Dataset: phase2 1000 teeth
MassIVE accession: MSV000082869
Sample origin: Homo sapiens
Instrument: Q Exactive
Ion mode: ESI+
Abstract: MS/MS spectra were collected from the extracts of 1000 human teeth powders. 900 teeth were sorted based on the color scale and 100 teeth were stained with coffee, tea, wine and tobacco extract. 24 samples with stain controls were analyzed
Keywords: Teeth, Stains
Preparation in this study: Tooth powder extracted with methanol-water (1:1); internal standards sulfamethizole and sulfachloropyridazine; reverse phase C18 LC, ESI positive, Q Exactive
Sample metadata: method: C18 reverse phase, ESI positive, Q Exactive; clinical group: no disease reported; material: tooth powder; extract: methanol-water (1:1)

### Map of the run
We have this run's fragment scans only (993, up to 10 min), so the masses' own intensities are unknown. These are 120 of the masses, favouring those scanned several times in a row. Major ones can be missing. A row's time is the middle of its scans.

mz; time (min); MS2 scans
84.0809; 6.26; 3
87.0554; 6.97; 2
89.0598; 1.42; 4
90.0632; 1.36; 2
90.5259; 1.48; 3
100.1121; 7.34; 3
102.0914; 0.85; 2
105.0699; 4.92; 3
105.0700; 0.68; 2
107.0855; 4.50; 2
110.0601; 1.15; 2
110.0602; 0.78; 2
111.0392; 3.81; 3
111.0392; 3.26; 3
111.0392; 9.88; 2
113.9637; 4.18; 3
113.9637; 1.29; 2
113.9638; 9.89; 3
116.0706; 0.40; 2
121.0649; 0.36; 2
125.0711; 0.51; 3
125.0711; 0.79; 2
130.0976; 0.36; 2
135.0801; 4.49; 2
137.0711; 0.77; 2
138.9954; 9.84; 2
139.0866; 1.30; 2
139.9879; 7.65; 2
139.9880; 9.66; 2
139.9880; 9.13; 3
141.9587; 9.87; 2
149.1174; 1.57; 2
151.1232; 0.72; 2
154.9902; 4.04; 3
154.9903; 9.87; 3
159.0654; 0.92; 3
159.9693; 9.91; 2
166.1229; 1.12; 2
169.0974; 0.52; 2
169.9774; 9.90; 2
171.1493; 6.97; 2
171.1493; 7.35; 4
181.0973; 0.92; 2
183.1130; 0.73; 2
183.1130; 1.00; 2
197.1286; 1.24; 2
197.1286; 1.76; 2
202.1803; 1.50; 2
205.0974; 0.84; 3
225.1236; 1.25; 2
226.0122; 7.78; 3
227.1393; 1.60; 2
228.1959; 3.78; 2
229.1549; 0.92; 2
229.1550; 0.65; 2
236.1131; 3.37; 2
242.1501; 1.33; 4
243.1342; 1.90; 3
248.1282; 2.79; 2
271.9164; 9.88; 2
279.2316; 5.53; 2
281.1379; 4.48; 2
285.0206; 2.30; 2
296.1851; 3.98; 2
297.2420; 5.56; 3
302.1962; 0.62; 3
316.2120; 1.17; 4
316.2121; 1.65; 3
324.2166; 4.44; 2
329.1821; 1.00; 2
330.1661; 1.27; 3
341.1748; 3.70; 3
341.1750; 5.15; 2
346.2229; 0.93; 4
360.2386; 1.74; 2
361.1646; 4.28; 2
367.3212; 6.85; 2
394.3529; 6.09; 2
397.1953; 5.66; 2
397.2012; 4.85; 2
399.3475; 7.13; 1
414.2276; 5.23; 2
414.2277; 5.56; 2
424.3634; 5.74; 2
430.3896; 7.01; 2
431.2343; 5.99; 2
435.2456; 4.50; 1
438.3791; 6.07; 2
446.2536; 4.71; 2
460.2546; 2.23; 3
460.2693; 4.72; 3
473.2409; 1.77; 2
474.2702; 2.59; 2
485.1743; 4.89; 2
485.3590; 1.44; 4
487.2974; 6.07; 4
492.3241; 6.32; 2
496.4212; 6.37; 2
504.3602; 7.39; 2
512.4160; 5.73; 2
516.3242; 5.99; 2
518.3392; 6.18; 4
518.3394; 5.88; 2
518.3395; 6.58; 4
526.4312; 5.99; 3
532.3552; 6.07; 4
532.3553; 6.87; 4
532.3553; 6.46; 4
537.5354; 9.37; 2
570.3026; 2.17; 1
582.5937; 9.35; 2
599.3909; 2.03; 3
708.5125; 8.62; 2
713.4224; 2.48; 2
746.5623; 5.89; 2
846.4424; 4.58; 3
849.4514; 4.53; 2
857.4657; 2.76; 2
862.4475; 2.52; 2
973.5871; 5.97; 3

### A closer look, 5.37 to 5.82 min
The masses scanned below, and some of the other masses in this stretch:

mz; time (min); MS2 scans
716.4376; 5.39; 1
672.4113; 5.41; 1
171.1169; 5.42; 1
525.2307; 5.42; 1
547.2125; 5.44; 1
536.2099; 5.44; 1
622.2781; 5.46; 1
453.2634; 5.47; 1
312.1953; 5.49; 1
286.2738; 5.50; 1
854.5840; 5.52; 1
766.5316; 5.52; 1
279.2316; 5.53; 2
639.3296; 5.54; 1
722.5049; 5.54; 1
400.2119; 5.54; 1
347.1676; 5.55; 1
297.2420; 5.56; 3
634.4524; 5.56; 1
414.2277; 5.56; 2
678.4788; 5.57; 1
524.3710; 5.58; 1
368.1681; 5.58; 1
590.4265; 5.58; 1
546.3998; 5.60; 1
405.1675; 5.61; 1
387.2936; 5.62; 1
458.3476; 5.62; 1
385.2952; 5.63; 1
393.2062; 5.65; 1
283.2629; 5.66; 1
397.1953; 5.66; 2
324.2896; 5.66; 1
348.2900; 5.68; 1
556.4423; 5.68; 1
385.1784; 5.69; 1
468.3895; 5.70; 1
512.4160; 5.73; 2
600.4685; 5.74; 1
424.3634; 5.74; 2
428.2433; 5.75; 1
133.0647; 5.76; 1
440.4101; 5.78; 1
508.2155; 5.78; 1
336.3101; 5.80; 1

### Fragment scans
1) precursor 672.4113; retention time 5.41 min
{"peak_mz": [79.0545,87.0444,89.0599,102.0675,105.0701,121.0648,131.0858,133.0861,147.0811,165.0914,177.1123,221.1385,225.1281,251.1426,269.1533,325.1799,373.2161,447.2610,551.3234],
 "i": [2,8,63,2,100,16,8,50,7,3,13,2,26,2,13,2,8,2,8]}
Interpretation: Candidate ion formulas, none certain: C38H58NO9+, score 0.81. Under C38H58NO9+: assigned ions: 551.3234 C30H47O9+, 269.1533 C18H21O2+, 225.1281 C16H17O+, 147.0811 C10H11O+, 131.0858 C10H11+, 121.0648 C8H9O+, 105.0701 C8H9+, 87.0444 C4H7O2+.

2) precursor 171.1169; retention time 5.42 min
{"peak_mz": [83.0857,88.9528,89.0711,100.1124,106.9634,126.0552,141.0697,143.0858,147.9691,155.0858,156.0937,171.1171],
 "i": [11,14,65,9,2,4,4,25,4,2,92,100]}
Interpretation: The ion is C13H15+. Confidence 0.94.
Annotated peaks: 83.0857 C6H11+; 141.0697 C11H9+; 143.0858 C11H11+; 156.0937 C12H12+•; 171.1171 precursor

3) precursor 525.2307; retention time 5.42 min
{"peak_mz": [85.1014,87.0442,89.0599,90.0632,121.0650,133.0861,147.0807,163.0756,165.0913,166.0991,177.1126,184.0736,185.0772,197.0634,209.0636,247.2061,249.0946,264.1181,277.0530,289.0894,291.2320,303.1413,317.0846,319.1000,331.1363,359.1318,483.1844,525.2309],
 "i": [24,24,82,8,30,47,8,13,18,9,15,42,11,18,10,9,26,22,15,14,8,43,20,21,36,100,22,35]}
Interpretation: Candidate ion formulas, none certain: C30H37O6S+, score 0.36. Mass differences fit C3H6 to 483.1844. Low-mass fragments fit 133.0861 C6H13O3+, 121.0650 C8H9O+, 89.0599 C4H9O2+, 87.0442 C4H7O2+, 85.1014 C6H13+. Possible markers: 133.0861 (polyethylene glycol unit), 89.0599 (polyethylene glycol unit).

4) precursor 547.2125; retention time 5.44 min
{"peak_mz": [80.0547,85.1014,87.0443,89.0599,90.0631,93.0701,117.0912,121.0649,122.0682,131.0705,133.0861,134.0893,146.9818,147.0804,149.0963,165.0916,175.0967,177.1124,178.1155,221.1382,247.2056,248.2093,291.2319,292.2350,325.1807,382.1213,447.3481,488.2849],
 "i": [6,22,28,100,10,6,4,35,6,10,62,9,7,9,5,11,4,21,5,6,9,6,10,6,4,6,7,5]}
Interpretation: Candidate ion formulas, none certain: C23H35N2O13+, score 0.12. Low-mass fragments fit 165.0916 C10H13O2+, 133.0861 C6H13O3+, 131.0705 C6H11O3+, 121.0649 C8H9O+, 93.0701 C7H9+, 89.0599 C4H9O2+, 87.0443 C4H7O2+, 85.1014 C6H13+. Possible markers: 133.0861 (polyethylene glycol unit), 89.0599 (polyethylene glycol unit).

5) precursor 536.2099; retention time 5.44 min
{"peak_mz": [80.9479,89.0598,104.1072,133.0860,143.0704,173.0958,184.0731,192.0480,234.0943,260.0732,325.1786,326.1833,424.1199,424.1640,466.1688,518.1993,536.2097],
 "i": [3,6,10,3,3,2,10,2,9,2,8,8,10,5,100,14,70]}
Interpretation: Mass differences fit H2O to 518.1993. Low-mass fragments fit 104.1072 C5H14NO+, 89.0598 C4H9O2+.

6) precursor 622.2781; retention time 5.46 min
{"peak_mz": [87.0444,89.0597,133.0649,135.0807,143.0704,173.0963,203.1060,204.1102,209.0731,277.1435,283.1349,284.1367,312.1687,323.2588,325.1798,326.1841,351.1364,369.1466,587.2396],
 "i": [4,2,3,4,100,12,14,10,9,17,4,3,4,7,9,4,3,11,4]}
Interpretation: Likely formula C32H41ClO9 ([M+NH4]+, ion C32H45ClNO9+). Confidence 0.85. Class: Benzene and substituted derivatives.
Annotated peaks: 143.0704 C7H11O3+; 173.0963 C12H13O+; 203.1060 C13H15O2+; 209.0731 C12H14ClO+; 277.1435 C16H21O4+; 323.2588 C20H35O3+; 325.1798 C21H25O3+; 369.1466 C19H26ClO5+
Candidates for C32H41ClO9 [M+NH4]+, with the chance of each: C=C(C)C(=O)OCC(O)COc1ccc(C(C)(C)c2ccc(OCC(CCl)OCC(O)COC(=O)C(=C)C)cc2)cc1 (in silico): 12%; not listed: 88%

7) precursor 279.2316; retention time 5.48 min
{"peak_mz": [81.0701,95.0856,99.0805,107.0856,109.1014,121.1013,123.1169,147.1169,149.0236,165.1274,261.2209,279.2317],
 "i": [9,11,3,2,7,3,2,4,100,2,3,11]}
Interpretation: The ion is C18H31O2+. Some main peaks are unassigned, so the spectrum may be mixed.

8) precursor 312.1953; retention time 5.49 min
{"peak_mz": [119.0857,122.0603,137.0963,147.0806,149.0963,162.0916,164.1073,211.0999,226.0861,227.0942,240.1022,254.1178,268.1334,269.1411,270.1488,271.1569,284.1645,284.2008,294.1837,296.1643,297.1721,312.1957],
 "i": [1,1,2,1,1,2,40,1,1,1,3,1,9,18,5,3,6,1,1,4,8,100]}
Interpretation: [M+H]+ of C20H25NO2; a weak lead is CC1=CC(=O)C(C(C)C)=CC1=Nc1cc(C(C)C)c(O)cc1C or something close to it. Confidence 0.51.
Annotated peaks: 162.0916 C10H12NO+; 164.1073 C10H14NO+; 240.1022 C15H14NO2+; 268.1334 C17H18NO2+; 269.1411 C17H19NO2+•; 270.1488 C17H20NO2+; 284.1645 C18H22NO2+; 296.1643 C19H22NO2+; 297.1721 C19H23NO2+•; 312.1957 precursor
Candidates for C20H25NO2 [M+H]+, with the chance of each: CC1=CC(=O)C(C(C)C)=CC1=Nc1cc(C(C)C)c(O)cc1C: 41%; not listed: 59%

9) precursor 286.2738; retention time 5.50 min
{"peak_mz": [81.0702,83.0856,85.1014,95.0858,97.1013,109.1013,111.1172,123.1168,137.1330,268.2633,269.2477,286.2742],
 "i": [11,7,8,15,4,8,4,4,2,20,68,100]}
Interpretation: [M+H]+ of C17H35NO2; probably Pentadecanoyl Ethanolamide, CCCCCCCCCCCCCCC(=O)NCCO or a near isomer. Confidence 0.84. Class: Organonitrogen compounds.
Annotated peaks: 81.0702 C6H9+; 83.0856 C6H11+; 85.1014 C6H13+; 95.0858 C7H11+; 97.1013 C7H13+; 109.1013 C8H13+; 111.1172 C8H15+; 123.1168 C9H15+; 268.2633 C17H34NO+; 269.2477 C17H33O2+; 286.2742 precursor
Candidates for C17H35NO2 [M+H]+, with the chance of each: Pentadecanoyl Ethanolamide, CCCCCCCCCCCCCCC(=O)NCCO: 13%; not listed: 87%

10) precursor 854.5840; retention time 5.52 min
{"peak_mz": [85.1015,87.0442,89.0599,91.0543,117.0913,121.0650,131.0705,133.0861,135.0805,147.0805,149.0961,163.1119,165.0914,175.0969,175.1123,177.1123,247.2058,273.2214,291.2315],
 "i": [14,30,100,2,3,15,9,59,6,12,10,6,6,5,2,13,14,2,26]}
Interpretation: [M+NH4]+ of C43H80O15; a weak lead is CCCCCCCCCc1ccc(OCCOCCOCCOCCOCCOCCOCCOCCOCCOCCOCCOCCOCCOCCO)cc1 or something close to it. Confidence 0.52.
Annotated peaks: 85.1015 C6H13+; 87.0442 C4H7O2+; 89.0599 C4H9O2+; 121.0650 C8H9O+; 131.0705 C6H11O3+; 133.0861 C6H13O3+; 135.0805 C9H11O+; 147.0805 C10H11O+; 149.0961 C10H13O+; 163.1119 C11H15O+; 165.0914 C10H13O2+; 175.0969 C8H15O4+; 177.1123 C8H17O4+; 247.2058 C17H27O+; 291.2315 C19H31O2+
Candidates for C43H80O15 [M+NH4]+, with the chance of each: CCCCCCCCCc1ccc(OCCOCCOCCOCCOCCOCCOCCOCCOCCOCCOCCOCCOCCOCCO)cc1: 33%; CCC(C)CCC(CC)c1ccc(OCCOCCOCCOCCOCCOCCOCCOCCOCCOCCOCCOCCOCCOCCO)cc1: 6%; CCCCCCC(C)(C)c1ccc(OCCOCCOCCOCCOCCOCCOCCOCCOCCOCCOCCOCCOCCOCCO)cc1: 4%; not listed: 57%

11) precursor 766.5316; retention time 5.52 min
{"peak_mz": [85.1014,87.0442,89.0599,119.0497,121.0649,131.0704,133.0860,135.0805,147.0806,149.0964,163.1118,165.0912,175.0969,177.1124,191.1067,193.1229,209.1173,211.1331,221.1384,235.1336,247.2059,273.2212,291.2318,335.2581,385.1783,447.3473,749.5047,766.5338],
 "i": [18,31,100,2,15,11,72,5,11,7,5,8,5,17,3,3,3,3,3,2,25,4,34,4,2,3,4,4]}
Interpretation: [M+NH4]+ of C39H72O13; a weak lead is CCCCCCCCCc1ccc(OCCOCCOCCOCCOCCOCCOCCOCCOCCOCCOCCOCCO)cc1 or something close to it. Confidence 0.52.
Annotated peaks: 85.1014 C6H13+; 87.0442 C4H7O2+; 89.0599 C4H9O2+; 121.0649 C8H9O+; 131.0704 C6H11O3+; 133.0860 C6H13O3+; 135.0805 C9H11O+; 147.0806 C10H11O+; 149.0964 C10H13O+; 163.1118 C11H15O+; 165.0912 C10H13O2+; 175.0969 C8H15O4+; 177.1124 C8H17O4+; 247.2059 C17H27O+; 273.2212 C19H29O+; 291.2318 C19H31O2+; 335.2581 C21H35O3+; 766.5338 precursor
Candidates for C39H72O13 [M+NH4]+, with the chance of each: CCCCCCCCCc1ccc(OCCOCCOCCOCCOCCOCCOCCOCCOCCOCCOCCOCCO)cc1: 33%; CCCCCCC(C)(C)c1ccc(OCCOCCOCCOCCOCCOCCOCCOCCOCCOCCOCCOCCO)cc1: 4%; not listed: 63%

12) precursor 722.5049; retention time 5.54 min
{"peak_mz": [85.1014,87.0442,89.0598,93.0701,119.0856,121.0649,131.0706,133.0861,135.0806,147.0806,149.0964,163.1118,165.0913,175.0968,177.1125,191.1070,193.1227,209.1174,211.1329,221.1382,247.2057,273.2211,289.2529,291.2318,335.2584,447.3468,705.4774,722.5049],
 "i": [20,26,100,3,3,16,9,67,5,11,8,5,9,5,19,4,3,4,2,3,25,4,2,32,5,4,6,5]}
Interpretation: [M+NH4]+ of C37H68O12; a weak lead is CCCCCCCCCc1ccc(OCCOCCOCCOCCOCCOCCOCCOCCOCCOCCOCCO)cc1 or something close to it. Confidence 0.52. Class: Phenol ethers.
Annotated peaks: 85.1014 C6H13+; 87.0442 C4H7O2+; 89.0598 C4H9O2+; 121.0649 C8H9O+; 131.0706 C6H11O3+; 133.0861 C6H13O3+; 135.0806 C9H11O+; 147.0806 C10H11O+; 149.0964 C10H13O+; 163.1118 C11H15O+; 165.0913 C10H13O2+; 175.0968 C8H15O4+; 177.1125 C8H17O4+; 247.2057 C17H27O+; 273.2211 C19H29O+; 291.2318 C19H31O2+; 335.2584 C21H35O3+; 705.4774 C37H69O12+; 722.5049 precursor
Candidates for C37H68O12 [M+NH4]+, with the chance of each: CCCCCCCCCc1ccc(OCCOCCOCCOCCOCCOCCOCCOCCOCCOCCOCCO)cc1: 37%; CCCCCCC(C)(C)c1ccc(OCCOCCOCCOCCOCCOCCOCCOCCOCCOCCOCCO)cc1: 11%; CCC(C)CCC(CC)c1ccc(OCCOCCOCCOCCOCCOCCOCCOCCOCCOCCOCCO)cc1: 6%; not listed: 46%

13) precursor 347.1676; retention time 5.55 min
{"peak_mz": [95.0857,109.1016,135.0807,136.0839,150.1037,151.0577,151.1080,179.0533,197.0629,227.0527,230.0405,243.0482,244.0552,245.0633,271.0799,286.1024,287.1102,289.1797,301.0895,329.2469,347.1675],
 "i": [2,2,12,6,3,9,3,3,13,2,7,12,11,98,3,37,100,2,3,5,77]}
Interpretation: Candidate ion formulas, none certain: C20H27O3S+, score 0.37. Low-mass fragments fit 135.0807 C9H11O+.

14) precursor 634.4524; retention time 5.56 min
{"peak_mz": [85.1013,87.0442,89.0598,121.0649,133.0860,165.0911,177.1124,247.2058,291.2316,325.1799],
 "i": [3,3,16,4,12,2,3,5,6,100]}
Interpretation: Tentatively Nonoxynol-9, CCCCCCCCCc1ccc(OCCOCCOCCOCCOCCOCCOCCOCCOCCO)cc1 (C33H60O10, [M+NH4]+). Confidence 0.52. Class: Phenol ethers.
Annotated peaks: 89.0598 C4H9O2+; 133.0860 C6H13O3+; 247.2058 C17H27O+; 291.2316 C19H31O2+; 325.1799 C21H25O3+
Candidates for C33H60O10 [M+NH4]+, with the chance of each: Nonoxynol-9, CCCCCCCCCc1ccc(OCCOCCOCCOCCOCCOCCOCCOCCOCCO)cc1: 52%; CCCCCCCCCc1ccccc1OCCOCCOCCOCCOCCOCCOCCOCCOCCO: 7%; CCC(C)CC(C)(CC)c1ccc(OCCOCCOCCOCCOCCOCCOCCOCCOCCO)cc1: 5%; CCC(C)CCC(CC)c1ccc(OCCOCCOCCOCCOCCOCCOCCOCCOCCO)cc1: 4%; CCCCCCC(C)(C)c1ccc(OCCOCCOCCOCCOCCOCCOCCOCCOCCO)cc1: 4%; not listed: 28%

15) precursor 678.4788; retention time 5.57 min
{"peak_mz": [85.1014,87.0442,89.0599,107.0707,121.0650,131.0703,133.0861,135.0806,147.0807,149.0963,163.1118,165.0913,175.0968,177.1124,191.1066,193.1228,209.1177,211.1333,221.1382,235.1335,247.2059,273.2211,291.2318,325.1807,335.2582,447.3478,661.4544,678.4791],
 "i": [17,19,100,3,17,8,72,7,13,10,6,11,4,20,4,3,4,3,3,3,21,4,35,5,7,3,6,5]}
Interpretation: [M+NH4]+ of C35H64O11; a weak lead is CCCCCCCCCc1ccc(OCCOCCOCCOCCOCCOCCOCCOCCOCCOCCO)cc1 or something close to it. Confidence 0.52. Class: Phenol ethers.
Annotated peaks: 85.1014 C6H13+; 87.0442 C4H7O2+; 89.0599 C4H9O2+; 121.0650 C8H9O+; 131.0703 C6H11O3+; 133.0861 C6H13O3+; 135.0806 C9H11O+; 147.0807 C10H11O+; 149.0963 C10H13O+; 163.1118 C11H15O+; 165.0913 C10H13O2+; 177.1124 C8H17O4+; 191.1066 C12H15O2+; 209.1177 C12H17O3+; 247.2059 C17H27O+; 291.2318 C19H31O2+; 325.1807 C21H25O3+; 335.2582 C21H35O3+; 661.4544 C35H65O11+; 678.4791 precursor
Candidates for C35H64O11 [M+NH4]+, with the chance of each: CCCCCCCCCc1ccc(OCCOCCOCCOCCOCCOCCOCCOCCOCCOCCO)cc1: 18%; CCCCCCC(C)(C)c1ccc(OCCOCCOCCOCCOCCOCCOCCOCCOCCOCCO)cc1: 14%; CC(C)CC(C)CC(C)c1ccc(OCCOCCOCCOCCOCCOCCOCCOCCOCCOCCO)cc1: 6%; not listed: 62%

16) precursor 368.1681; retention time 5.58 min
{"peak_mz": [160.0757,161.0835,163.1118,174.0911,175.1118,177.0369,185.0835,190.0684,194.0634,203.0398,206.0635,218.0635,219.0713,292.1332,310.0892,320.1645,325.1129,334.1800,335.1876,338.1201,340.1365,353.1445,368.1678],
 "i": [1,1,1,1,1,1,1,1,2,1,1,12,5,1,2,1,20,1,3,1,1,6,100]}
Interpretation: Likely formula C22H25NO2S ([M+H]+, ion C22H26NO2S+). Confidence 0.81.
Annotated peaks: 160.0757 C10H10NO+; 194.0634 C10H12NOS+; 218.0635 C12H12NOS+; 219.0713 C12H13NOS+•; 292.1332 C19H18NO2+; 310.0892 C18H16NO2S+; 320.1645 C21H22NO2+; 325.1129 C19H19NO2S+•; 335.1876 C22H25NO2+•; 353.1445 C21H23NO2S+•; 368.1678 precursor

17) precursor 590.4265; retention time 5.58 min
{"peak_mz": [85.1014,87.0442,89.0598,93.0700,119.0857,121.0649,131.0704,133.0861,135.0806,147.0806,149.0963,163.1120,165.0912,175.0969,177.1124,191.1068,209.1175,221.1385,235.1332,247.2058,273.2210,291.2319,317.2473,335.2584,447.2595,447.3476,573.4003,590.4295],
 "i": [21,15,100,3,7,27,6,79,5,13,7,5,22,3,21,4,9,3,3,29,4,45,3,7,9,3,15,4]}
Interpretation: [M+NH4]+ of C31H56O9; a weak lead is CCCCCCCCCc1ccc(OCCOCCOCCOCCOCCOCCOCCOCCO)cc1 or something close to it. Confidence 0.52. Class: Phenol ethers.
Annotated peaks: 85.1014 C6H13+; 87.0442 C4H7O2+; 119.0857 C9H11+; 121.0649 C8H9O+; 131.0704 C6H11O3+; 135.0806 C9H11O+; 147.0806 C10H11O+; 149.0963 C10H13O+; 163.1120 C11H15O+; 165.0912 C10H13O2+; 209.1175 C12H17O3+; 247.2058 C17H27O+; 291.2319 C19H31O2+; 447.2595 C22H39O9+; 573.4003 C31H57O9+; 590.4295 precursor
Candidates for C31H56O9 [M+NH4]+, with the chance of each: CCCCCCCCCc1ccc(OCCOCCOCCOCCOCCOCCOCCOCCO)cc1: 30%; CCCCCCC(C)(C)c1ccc(OCCOCCOCCOCCOCCOCCOCCOCCO)cc1: 20%; not listed: 50%

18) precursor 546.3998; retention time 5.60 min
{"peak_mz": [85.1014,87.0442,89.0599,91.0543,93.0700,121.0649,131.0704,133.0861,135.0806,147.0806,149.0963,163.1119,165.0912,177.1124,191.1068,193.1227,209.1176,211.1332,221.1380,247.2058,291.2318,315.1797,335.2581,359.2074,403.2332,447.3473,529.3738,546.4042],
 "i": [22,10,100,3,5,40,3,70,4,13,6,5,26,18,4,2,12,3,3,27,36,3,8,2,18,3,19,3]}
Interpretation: [M+NH4]+ of C29H52O8; a weak lead is CCCCCCCCCc1ccc(OCCOCCOCCOCCOCCOCCOCCO)cc1 or something close to it. Confidence 0.52. Class: Benzene and substituted derivatives.
Annotated peaks: 85.1014 C6H13+; 87.0442 C4H7O2+; 93.0700 C7H9+; 121.0649 C8H9O+; 135.0806 C9H11O+; 147.0806 C10H11O+; 149.0963 C10H13O+; 163.1119 C11H15O+; 165.0912 C10H13O2+; 209.1176 C12H17O3+; 247.2058 C17H27O+; 291.2318 C19H31O2+; 403.2332 C20H35O8+; 529.3738 C29H53O8+; 546.4042 precursor
Candidates for C29H52O8 [M+NH4]+, with the chance of each: CCCCCCCCCc1ccc(OCCOCCOCCOCCOCCOCCOCCO)cc1: 22%; CCCCCCC(C)(C)c1ccc(OCCOCCOCCOCCOCCOCCOCCO)cc1: 18%; not listed: 60%

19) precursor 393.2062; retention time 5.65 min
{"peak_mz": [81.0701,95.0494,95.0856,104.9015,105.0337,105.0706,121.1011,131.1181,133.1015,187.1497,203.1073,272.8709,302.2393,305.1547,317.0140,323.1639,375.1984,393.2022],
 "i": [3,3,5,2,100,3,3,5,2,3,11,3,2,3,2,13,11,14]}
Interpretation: Ion formula probably C25H29O4+. Confidence 0.88.
Annotated peaks: 95.0856 C7H11+; 105.0337 C7H5O+; 203.1073 C13H15O2+; 323.1639 C21H23O3+; 393.2022 precursor

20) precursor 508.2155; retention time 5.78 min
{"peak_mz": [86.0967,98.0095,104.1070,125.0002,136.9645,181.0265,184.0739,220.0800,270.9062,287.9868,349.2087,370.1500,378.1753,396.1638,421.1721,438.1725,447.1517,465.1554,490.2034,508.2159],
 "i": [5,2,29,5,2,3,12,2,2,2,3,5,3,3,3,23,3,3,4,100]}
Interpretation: Candidate ion formulas, none certain: C23H35NNaO10+, score 0.88. If right, neutral C23H35NO10, [M+Na]+. Under C23H35NNaO10+: assigned ions: 490.2034 C23H33NNaO9+, 438.1725 C19H29NNaO9+, 396.1638 C17H27NNaO8+, 370.1500 C17H24NO8+, 220.0800 C6H15NNaO6+, 181.0265 C10H6NaO2+, 104.1070 C5H14NO+, 86.0967 C5H12N+.

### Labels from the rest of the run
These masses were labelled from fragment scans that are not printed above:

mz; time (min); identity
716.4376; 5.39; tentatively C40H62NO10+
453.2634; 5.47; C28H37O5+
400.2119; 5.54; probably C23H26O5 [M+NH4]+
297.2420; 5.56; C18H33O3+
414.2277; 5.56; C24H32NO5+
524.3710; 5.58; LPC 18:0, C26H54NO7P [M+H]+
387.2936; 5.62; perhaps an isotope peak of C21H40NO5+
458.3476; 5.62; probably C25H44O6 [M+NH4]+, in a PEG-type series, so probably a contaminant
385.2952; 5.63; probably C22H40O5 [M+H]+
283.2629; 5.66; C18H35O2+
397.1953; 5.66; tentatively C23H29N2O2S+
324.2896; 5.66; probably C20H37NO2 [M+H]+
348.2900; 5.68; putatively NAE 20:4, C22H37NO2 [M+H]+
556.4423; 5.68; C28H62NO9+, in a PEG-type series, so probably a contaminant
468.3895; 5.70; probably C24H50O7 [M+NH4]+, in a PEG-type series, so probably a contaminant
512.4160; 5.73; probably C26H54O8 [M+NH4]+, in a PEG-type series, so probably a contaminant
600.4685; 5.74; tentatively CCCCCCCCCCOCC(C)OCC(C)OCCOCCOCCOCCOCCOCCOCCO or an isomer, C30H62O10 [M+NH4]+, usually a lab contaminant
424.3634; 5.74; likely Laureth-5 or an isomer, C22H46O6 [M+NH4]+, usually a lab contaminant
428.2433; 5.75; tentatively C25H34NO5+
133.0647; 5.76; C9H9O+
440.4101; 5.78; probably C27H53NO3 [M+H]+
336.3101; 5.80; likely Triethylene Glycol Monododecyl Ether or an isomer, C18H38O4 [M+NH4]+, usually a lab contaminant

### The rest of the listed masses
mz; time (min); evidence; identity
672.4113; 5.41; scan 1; not assigned
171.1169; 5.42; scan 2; C13H15+
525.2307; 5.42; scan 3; not assigned
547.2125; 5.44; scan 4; not assigned
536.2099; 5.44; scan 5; not assigned
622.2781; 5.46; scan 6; probably C32H41ClO9 [M+NH4]+
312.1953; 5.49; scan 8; tentatively CC1=CC(=O)C(C(C)C)=CC1=Nc1cc(C(C)C)c(O)cc1C or an isomer, C20H25NO2 [M+H]+
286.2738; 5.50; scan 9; likely Pentadecanoyl Ethanolamide or an isomer, C17H35NO2 [M+H]+
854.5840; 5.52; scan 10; tentatively CCCCCCCCCc1ccc(OCCOCCOCCOCCOCCOCCOCCOCCOCCOCCOCCOCCOCCOCCO)cc1 or an isomer, C43H80O15 [M+NH4]+, usually a lab contaminant
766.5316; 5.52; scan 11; tentatively CCCCCCCCCc1ccc(OCCOCCOCCOCCOCCOCCOCCOCCOCCOCCOCCOCCO)cc1 or an isomer, C39H72O13 [M+NH4]+, usually a lab contaminant
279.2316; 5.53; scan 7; probably C18H31O2+ (the spectrum may be mixed)
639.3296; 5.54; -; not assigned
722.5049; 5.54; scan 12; tentatively CCCCCCCCCc1ccc(OCCOCCOCCOCCOCCOCCOCCOCCOCCOCCOCCO)cc1 or an isomer, C37H68O12 [M+NH4]+, usually a lab contaminant
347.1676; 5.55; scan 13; not assigned
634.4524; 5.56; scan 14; tentatively Nonoxynol-9, C33H60O10 [M+NH4]+, usually a lab contaminant
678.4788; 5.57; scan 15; tentatively CCCCCCCCCc1ccc(OCCOCCOCCOCCOCCOCCOCCOCCOCCOCCO)cc1 or an isomer, C35H64O11 [M+NH4]+, usually a lab contaminant
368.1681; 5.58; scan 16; probably C22H25NO2S [M+H]+
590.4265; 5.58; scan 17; tentatively CCCCCCCCCc1ccc(OCCOCCOCCOCCOCCOCCOCCOCCO)cc1 or an isomer, C31H56O9 [M+NH4]+, usually a lab contaminant
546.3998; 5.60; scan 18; tentatively CCCCCCCCCc1ccc(OCCOCCOCCOCCOCCOCCOCCO)cc1 or an isomer, C29H52O8 [M+NH4]+, usually a lab contaminant
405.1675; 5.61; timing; probably [M+Na]+ of the molecule that gives 400.2119 (C23H26O5)
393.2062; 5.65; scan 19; tentatively C25H29O4+
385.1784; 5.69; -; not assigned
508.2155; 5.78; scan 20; not assigned

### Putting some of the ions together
- At 5.54 min, 2 masses probably come from one molecule, C23H26O5: 400.2119 [M+NH4]+ and 405.1675 [M+Na]+.